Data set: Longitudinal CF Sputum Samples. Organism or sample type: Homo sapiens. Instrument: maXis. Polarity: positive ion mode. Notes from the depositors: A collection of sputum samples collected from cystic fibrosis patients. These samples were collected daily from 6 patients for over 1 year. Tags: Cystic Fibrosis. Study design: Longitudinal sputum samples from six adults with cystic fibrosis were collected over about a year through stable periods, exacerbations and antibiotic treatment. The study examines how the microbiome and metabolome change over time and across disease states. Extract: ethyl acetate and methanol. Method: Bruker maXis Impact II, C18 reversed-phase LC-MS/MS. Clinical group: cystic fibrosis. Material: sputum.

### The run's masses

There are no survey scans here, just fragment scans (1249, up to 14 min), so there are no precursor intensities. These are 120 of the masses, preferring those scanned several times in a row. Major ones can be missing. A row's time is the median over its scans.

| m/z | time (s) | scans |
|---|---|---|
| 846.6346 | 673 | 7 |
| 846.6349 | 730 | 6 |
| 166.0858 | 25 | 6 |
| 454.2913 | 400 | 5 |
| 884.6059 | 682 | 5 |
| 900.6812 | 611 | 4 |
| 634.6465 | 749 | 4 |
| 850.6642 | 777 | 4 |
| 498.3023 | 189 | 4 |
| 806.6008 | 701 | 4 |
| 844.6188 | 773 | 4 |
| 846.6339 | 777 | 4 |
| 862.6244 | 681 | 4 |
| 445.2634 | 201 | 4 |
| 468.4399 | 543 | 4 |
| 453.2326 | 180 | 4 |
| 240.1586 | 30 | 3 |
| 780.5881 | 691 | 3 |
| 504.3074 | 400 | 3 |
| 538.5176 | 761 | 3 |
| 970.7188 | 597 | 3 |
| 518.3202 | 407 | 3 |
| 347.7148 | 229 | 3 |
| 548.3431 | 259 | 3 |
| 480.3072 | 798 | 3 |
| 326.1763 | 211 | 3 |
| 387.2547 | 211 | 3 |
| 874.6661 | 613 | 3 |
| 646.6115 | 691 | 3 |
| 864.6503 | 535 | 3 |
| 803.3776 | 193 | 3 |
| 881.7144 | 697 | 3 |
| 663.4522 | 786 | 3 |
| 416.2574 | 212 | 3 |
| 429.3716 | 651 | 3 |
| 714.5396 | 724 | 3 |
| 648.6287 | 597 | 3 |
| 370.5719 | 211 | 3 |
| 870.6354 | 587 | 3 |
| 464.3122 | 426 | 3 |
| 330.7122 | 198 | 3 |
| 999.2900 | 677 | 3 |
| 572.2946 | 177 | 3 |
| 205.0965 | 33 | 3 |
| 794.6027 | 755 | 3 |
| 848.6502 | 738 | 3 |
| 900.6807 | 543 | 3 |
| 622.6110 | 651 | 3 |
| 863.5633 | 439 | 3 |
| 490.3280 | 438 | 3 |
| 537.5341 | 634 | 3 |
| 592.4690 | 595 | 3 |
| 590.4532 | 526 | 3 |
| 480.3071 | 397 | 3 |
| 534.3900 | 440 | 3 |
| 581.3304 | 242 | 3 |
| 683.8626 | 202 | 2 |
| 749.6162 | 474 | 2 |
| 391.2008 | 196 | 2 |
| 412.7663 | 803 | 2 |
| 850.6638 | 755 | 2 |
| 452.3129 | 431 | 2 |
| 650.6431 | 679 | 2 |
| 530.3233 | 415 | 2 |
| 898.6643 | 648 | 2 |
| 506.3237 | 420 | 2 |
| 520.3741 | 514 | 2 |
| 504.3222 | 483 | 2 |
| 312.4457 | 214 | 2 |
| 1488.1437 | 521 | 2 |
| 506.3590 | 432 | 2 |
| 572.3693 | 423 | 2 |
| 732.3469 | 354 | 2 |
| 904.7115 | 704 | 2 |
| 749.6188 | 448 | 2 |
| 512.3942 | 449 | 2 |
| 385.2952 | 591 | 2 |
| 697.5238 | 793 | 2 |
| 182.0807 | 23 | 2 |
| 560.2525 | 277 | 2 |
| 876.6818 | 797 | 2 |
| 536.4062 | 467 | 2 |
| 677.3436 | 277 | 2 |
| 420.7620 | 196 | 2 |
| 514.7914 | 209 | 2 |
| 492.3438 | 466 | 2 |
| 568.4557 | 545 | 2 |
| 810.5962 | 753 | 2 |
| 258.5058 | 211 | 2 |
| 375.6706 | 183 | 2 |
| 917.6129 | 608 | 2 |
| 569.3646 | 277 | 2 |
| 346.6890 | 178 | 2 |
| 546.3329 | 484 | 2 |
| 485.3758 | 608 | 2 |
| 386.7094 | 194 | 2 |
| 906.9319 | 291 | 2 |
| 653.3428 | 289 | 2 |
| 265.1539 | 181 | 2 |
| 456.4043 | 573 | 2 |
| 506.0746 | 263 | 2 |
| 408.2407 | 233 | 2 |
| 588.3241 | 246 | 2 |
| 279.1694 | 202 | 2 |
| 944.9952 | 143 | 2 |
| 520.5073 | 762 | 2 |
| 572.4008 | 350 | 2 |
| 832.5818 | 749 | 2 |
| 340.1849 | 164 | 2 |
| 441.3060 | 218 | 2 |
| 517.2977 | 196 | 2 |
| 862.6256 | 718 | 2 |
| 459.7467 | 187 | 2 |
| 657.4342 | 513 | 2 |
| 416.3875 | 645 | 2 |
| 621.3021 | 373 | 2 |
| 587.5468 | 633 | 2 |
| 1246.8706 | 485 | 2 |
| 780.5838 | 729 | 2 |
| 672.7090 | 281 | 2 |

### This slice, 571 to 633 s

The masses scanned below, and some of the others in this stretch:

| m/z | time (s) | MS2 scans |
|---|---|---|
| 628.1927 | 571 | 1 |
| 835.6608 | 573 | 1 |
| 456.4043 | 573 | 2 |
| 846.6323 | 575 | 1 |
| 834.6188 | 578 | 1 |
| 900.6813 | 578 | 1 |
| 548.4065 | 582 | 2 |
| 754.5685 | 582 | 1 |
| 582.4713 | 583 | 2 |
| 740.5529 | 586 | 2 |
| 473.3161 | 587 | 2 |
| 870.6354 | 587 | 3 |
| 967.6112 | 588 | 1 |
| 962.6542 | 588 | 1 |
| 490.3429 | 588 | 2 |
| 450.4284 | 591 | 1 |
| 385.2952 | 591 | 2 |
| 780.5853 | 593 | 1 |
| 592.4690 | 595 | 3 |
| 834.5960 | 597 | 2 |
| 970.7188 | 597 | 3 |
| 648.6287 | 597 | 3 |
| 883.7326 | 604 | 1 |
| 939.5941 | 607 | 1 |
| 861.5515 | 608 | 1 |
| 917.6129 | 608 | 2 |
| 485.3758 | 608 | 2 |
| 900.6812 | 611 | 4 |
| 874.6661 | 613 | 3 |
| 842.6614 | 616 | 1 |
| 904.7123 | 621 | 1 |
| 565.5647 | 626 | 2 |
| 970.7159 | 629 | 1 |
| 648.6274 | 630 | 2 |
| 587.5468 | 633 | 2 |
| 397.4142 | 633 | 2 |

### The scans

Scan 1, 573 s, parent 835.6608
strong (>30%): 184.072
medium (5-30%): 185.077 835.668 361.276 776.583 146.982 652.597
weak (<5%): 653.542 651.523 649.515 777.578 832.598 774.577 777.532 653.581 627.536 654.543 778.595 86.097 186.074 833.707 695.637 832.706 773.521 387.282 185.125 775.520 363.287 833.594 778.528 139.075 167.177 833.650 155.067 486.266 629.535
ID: The ion is C47H93N2NaO6P+.
Peak assignments: m/z 835.668 C47H93N2NaO6P+ precursor | m/z 652.597 C42H79NNaO2+ | m/z 651.523 C38H72N2O4P+ | m/z 146.982 C2H5NaO4P+

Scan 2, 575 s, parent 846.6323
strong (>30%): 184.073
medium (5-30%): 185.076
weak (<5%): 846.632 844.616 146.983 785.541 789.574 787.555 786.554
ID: ether phosphatidylcholine; PC O-42:7; C50H88NO7P; [M+H]+.

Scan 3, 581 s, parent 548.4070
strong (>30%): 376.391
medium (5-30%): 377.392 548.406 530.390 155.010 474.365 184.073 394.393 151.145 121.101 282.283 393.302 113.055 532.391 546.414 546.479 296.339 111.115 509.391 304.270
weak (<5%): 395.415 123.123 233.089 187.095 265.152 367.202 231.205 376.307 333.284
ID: Ion formula probably C29H59NO6P+. A better scan would help confirm this.

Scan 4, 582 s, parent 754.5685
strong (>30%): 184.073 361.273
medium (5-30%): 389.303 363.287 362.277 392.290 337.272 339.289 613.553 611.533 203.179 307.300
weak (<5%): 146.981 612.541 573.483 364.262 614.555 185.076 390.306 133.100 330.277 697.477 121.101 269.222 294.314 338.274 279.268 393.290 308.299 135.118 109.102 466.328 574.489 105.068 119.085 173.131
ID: The ion is C43H81NO7P+. Class: Glycerophospholipids.
Peak assignments: m/z 613.553 C41H73O3+ | m/z 392.290 C20H43NO4P+ | m/z 389.303 C25H41O3+ | m/z 363.287 C23H39O3+ | m/z 361.273 C23H37O3+ | m/z 339.289 C21H39O3+ | m/z 337.272 C21H37O3+ | m/z 203.179 C15H23+

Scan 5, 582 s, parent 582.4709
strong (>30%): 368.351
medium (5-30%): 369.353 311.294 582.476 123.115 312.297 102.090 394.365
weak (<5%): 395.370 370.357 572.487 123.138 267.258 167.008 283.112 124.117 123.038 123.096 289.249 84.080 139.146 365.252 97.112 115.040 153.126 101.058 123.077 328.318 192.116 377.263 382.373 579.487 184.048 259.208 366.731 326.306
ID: The ion is C34H64NO6+. A better scan would help confirm this.
Peak assignments: m/z 582.476 C34H64NO6+ precursor | m/z 368.351 C23H46NO2+ | m/z 311.294 C20H39O2+

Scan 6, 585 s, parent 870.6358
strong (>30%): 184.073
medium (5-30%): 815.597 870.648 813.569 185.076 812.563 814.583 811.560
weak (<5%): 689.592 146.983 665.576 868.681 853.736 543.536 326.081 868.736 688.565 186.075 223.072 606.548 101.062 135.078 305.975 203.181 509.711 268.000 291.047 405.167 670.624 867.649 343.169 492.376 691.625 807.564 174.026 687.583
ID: Ion formula probably C52H89NO7P+. A better scan would help confirm this.
Peak assignments: m/z 811.560 C49H80O7P+ (C3H9N lost)

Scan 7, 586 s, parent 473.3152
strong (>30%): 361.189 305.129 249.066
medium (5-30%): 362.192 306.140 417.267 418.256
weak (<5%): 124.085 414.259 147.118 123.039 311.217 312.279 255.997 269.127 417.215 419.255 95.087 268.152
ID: Ion formula probably C29H46O3P+. A better scan would help confirm this.

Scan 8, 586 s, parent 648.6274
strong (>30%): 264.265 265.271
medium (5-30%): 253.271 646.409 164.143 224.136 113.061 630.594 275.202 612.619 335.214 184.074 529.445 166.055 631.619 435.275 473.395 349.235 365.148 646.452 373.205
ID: The ion is C42H82NO3+. Much of the strong signal is not assigned to this ion.

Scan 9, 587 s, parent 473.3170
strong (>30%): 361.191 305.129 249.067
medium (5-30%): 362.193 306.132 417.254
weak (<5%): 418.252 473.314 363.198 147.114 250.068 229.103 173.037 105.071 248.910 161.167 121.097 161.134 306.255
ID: C29H46O3P+; most likely C29H45O3P as [M+H]+. No structure assigned.
Peak assignments: m/z 473.314 C29H46O3P+ precursor | m/z 417.254 C25H38O3P+ (C4H8 lost) | m/z 361.191 C21H30O3P+ | m/z 305.129 C17H22O3P+ | m/z 249.067 C13H14O3P+
Chance of each structure for C29H45O3P [M+H]+: CC(C)(C)c1ccc(OP(C)(=O)Oc2ccc(C(C)(C)C)cc2C(C)(C)C)c(C(C)(C)C)c1: 0.25 | bis(2,4-ditert-butylphenyl) methyl phosphite, COP(Oc1ccc(C(C)(C)C)cc1C(C)(C)C)Oc1ccc(C(C)(C)C)cc1C(C)(C)C: 0.14 | Cc1cc(C(C)(C)C)c(OP(O)Oc2ccc(C(C)(C)C)cc2C(C)(C)C)c(C(C)(C)C)c1: 0.11 | other: 0.50

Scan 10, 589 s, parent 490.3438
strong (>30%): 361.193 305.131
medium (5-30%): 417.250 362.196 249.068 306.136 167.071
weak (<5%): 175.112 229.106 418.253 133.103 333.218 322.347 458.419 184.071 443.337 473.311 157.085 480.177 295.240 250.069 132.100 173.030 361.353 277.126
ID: Appears at about the same time as scan 9, and the two masses fit one molecule, C29H45O3P, as [M+H]+ there and [M+NH4]+ here. That would make the ion C29H49NO3P+.
Peak assignments: m/z 361.193 C21H30O3P+ | m/z 322.347 C22H44N+ | m/z 249.068 C13H14O3P+
Chance of each structure for C29H45O3P [M+NH4]+: bis(2,4-ditert-butylphenyl) methyl phosphite, COP(Oc1ccc(C(C)(C)C)cc1C(C)(C)C)Oc1ccc(C(C)(C)C)cc1C(C)(C)C: 0.29 | CC(C)(C)c1ccc(OP(C)(=O)Oc2ccc(C(C)(C)C)cc2C(C)(C)C)c(C(C)(C)C)c1: 0.08 | other: 0.63

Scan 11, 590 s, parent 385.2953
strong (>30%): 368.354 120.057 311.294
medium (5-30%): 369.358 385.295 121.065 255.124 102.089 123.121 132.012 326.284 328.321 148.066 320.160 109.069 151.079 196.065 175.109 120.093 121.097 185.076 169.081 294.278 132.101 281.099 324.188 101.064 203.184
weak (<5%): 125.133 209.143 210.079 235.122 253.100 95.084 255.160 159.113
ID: Losses from the precursor: C2H2O3 to 311.294. Low-mass fragments fit 121.097 C4H13N2O2+, 121.065 C8H9O+. Formula: undetermined. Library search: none.

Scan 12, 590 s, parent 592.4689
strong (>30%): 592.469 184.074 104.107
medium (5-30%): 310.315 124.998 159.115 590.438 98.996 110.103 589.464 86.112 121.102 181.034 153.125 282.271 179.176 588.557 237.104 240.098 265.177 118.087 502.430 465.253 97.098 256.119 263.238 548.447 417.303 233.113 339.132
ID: The ion is C32H67NO6P+.

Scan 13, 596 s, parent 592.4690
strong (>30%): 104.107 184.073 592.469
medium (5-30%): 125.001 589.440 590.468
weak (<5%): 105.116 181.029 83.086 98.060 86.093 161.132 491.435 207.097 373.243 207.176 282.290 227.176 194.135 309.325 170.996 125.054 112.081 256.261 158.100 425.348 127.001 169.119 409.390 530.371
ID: C32H67NO6P+; most likely C32H66NO6P as [M+H]+. No structure assigned.
Peak assignments: m/z 592.469 C32H67NO6P+ precursor | m/z 104.107 C5H14NO+

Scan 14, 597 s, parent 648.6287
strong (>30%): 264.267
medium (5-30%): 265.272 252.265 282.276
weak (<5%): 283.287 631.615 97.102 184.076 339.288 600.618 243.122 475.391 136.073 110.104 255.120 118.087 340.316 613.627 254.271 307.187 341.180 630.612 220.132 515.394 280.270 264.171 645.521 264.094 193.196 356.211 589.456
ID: Cer 18:1;O2/24:1, C42H81NO3, [M+H]+; ceramide by its class-specific fragments.
Peak assignments: m/z 264.267 C18H34N+

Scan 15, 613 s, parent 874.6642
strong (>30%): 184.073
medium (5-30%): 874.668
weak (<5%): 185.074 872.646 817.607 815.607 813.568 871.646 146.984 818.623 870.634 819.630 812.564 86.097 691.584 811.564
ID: Level 3: PC O-44:7 | C52H92NO7P | [M+H]+.
Peak assignments: m/z 874.668 C52H93NO7P+ precursor | m/z 817.607 C49H86O7P+ (C3H7N lost)

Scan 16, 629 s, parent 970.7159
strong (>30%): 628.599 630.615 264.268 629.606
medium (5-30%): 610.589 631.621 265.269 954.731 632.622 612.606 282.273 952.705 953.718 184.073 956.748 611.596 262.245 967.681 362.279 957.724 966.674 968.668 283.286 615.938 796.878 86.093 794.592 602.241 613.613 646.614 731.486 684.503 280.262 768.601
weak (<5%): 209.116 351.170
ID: C54H100NO13+; most likely C54H99NO13 as [M+H]+. No structure assigned. Class: Sphingolipids.
Peak assignments: m/z 953.718 C54H99NO12+• | m/z 952.705 C54H98NO12+ (H2O lost) | m/z 684.503 C38H70NO9+ | m/z 646.614 C42H80NO3+ | m/z 630.615 C42H80NO2+ | m/z 629.606 C39H81O5+ | m/z 628.599 C42H78NO2+ | m/z 613.613 C39H81O4+ | m/z 612.606 C42H78NO+ | m/z 611.596 C39H79O4+ | m/z 280.262 C18H34NO+ | m/z 264.268 C18H34N+

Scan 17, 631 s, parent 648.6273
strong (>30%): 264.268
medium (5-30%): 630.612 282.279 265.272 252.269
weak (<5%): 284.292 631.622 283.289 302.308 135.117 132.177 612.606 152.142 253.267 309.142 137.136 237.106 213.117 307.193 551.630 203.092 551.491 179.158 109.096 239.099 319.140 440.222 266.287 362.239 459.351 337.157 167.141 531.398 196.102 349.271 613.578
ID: Fragments are those of a ceramide. Mass fits Cer 18:1;O2/24:1, C42H81NO3, as [M+H]+.
Peak assignments: m/z 282.279 C18H36NO+ | m/z 264.268 C18H34N+ | m/z 252.269 C17H34N+

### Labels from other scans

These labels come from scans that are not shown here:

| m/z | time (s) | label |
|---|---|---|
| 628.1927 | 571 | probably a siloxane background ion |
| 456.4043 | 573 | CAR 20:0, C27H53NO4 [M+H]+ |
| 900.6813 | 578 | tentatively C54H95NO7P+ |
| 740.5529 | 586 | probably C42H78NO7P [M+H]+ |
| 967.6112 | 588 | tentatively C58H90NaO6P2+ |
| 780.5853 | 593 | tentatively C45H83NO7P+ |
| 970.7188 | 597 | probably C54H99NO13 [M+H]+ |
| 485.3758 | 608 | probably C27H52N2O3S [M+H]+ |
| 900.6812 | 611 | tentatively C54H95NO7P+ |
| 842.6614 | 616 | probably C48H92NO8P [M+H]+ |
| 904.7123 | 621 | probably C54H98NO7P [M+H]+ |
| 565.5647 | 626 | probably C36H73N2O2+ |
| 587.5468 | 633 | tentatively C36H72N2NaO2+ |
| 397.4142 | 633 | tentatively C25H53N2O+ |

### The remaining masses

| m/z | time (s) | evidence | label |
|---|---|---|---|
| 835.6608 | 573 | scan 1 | C47H93N2NaO6P+ |
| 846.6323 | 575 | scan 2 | PC O-42:7, C50H88NO7P [M+H]+ |
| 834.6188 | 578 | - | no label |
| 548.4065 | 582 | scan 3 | tentatively C29H59NO6P+ |
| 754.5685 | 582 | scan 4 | C43H81NO7P+ |
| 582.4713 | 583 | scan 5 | probably C34H64NO6+ |
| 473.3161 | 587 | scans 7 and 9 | probably C29H45O3P [M+H]+ |
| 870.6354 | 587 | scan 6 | tentatively C52H89NO7P+ |
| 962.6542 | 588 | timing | probably [2M+NH4]+ of the molecule that gives 473.3161 (C29H45O3P) |
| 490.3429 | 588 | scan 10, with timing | probably [M+NH4]+ of the molecule that gives 473.3161 (C29H45O3P) |
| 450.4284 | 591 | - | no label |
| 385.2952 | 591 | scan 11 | no label |
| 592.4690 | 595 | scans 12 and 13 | probably C32H66NO6P [M+H]+ |
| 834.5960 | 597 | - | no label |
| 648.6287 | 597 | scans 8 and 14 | Cer 18:1;O2/24:1, C42H81NO3 [M+H]+ |
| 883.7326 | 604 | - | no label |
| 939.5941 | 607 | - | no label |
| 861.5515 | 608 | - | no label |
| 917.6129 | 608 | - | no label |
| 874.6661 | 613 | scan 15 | PC O-44:7, C52H92NO7P [M+H]+ |
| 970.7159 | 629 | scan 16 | probably C54H99NO13 [M+H]+ |
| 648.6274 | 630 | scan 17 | Cer 18:1;O2/24:1, C42H81NO3 [M+H]+ |

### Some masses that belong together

- At 587 s, 3 masses probably come from one molecule, C29H45O3P: 473.3161 [M+H]+, 490.3429 [M+NH4]+ and 962.6542 [2M+NH4]+.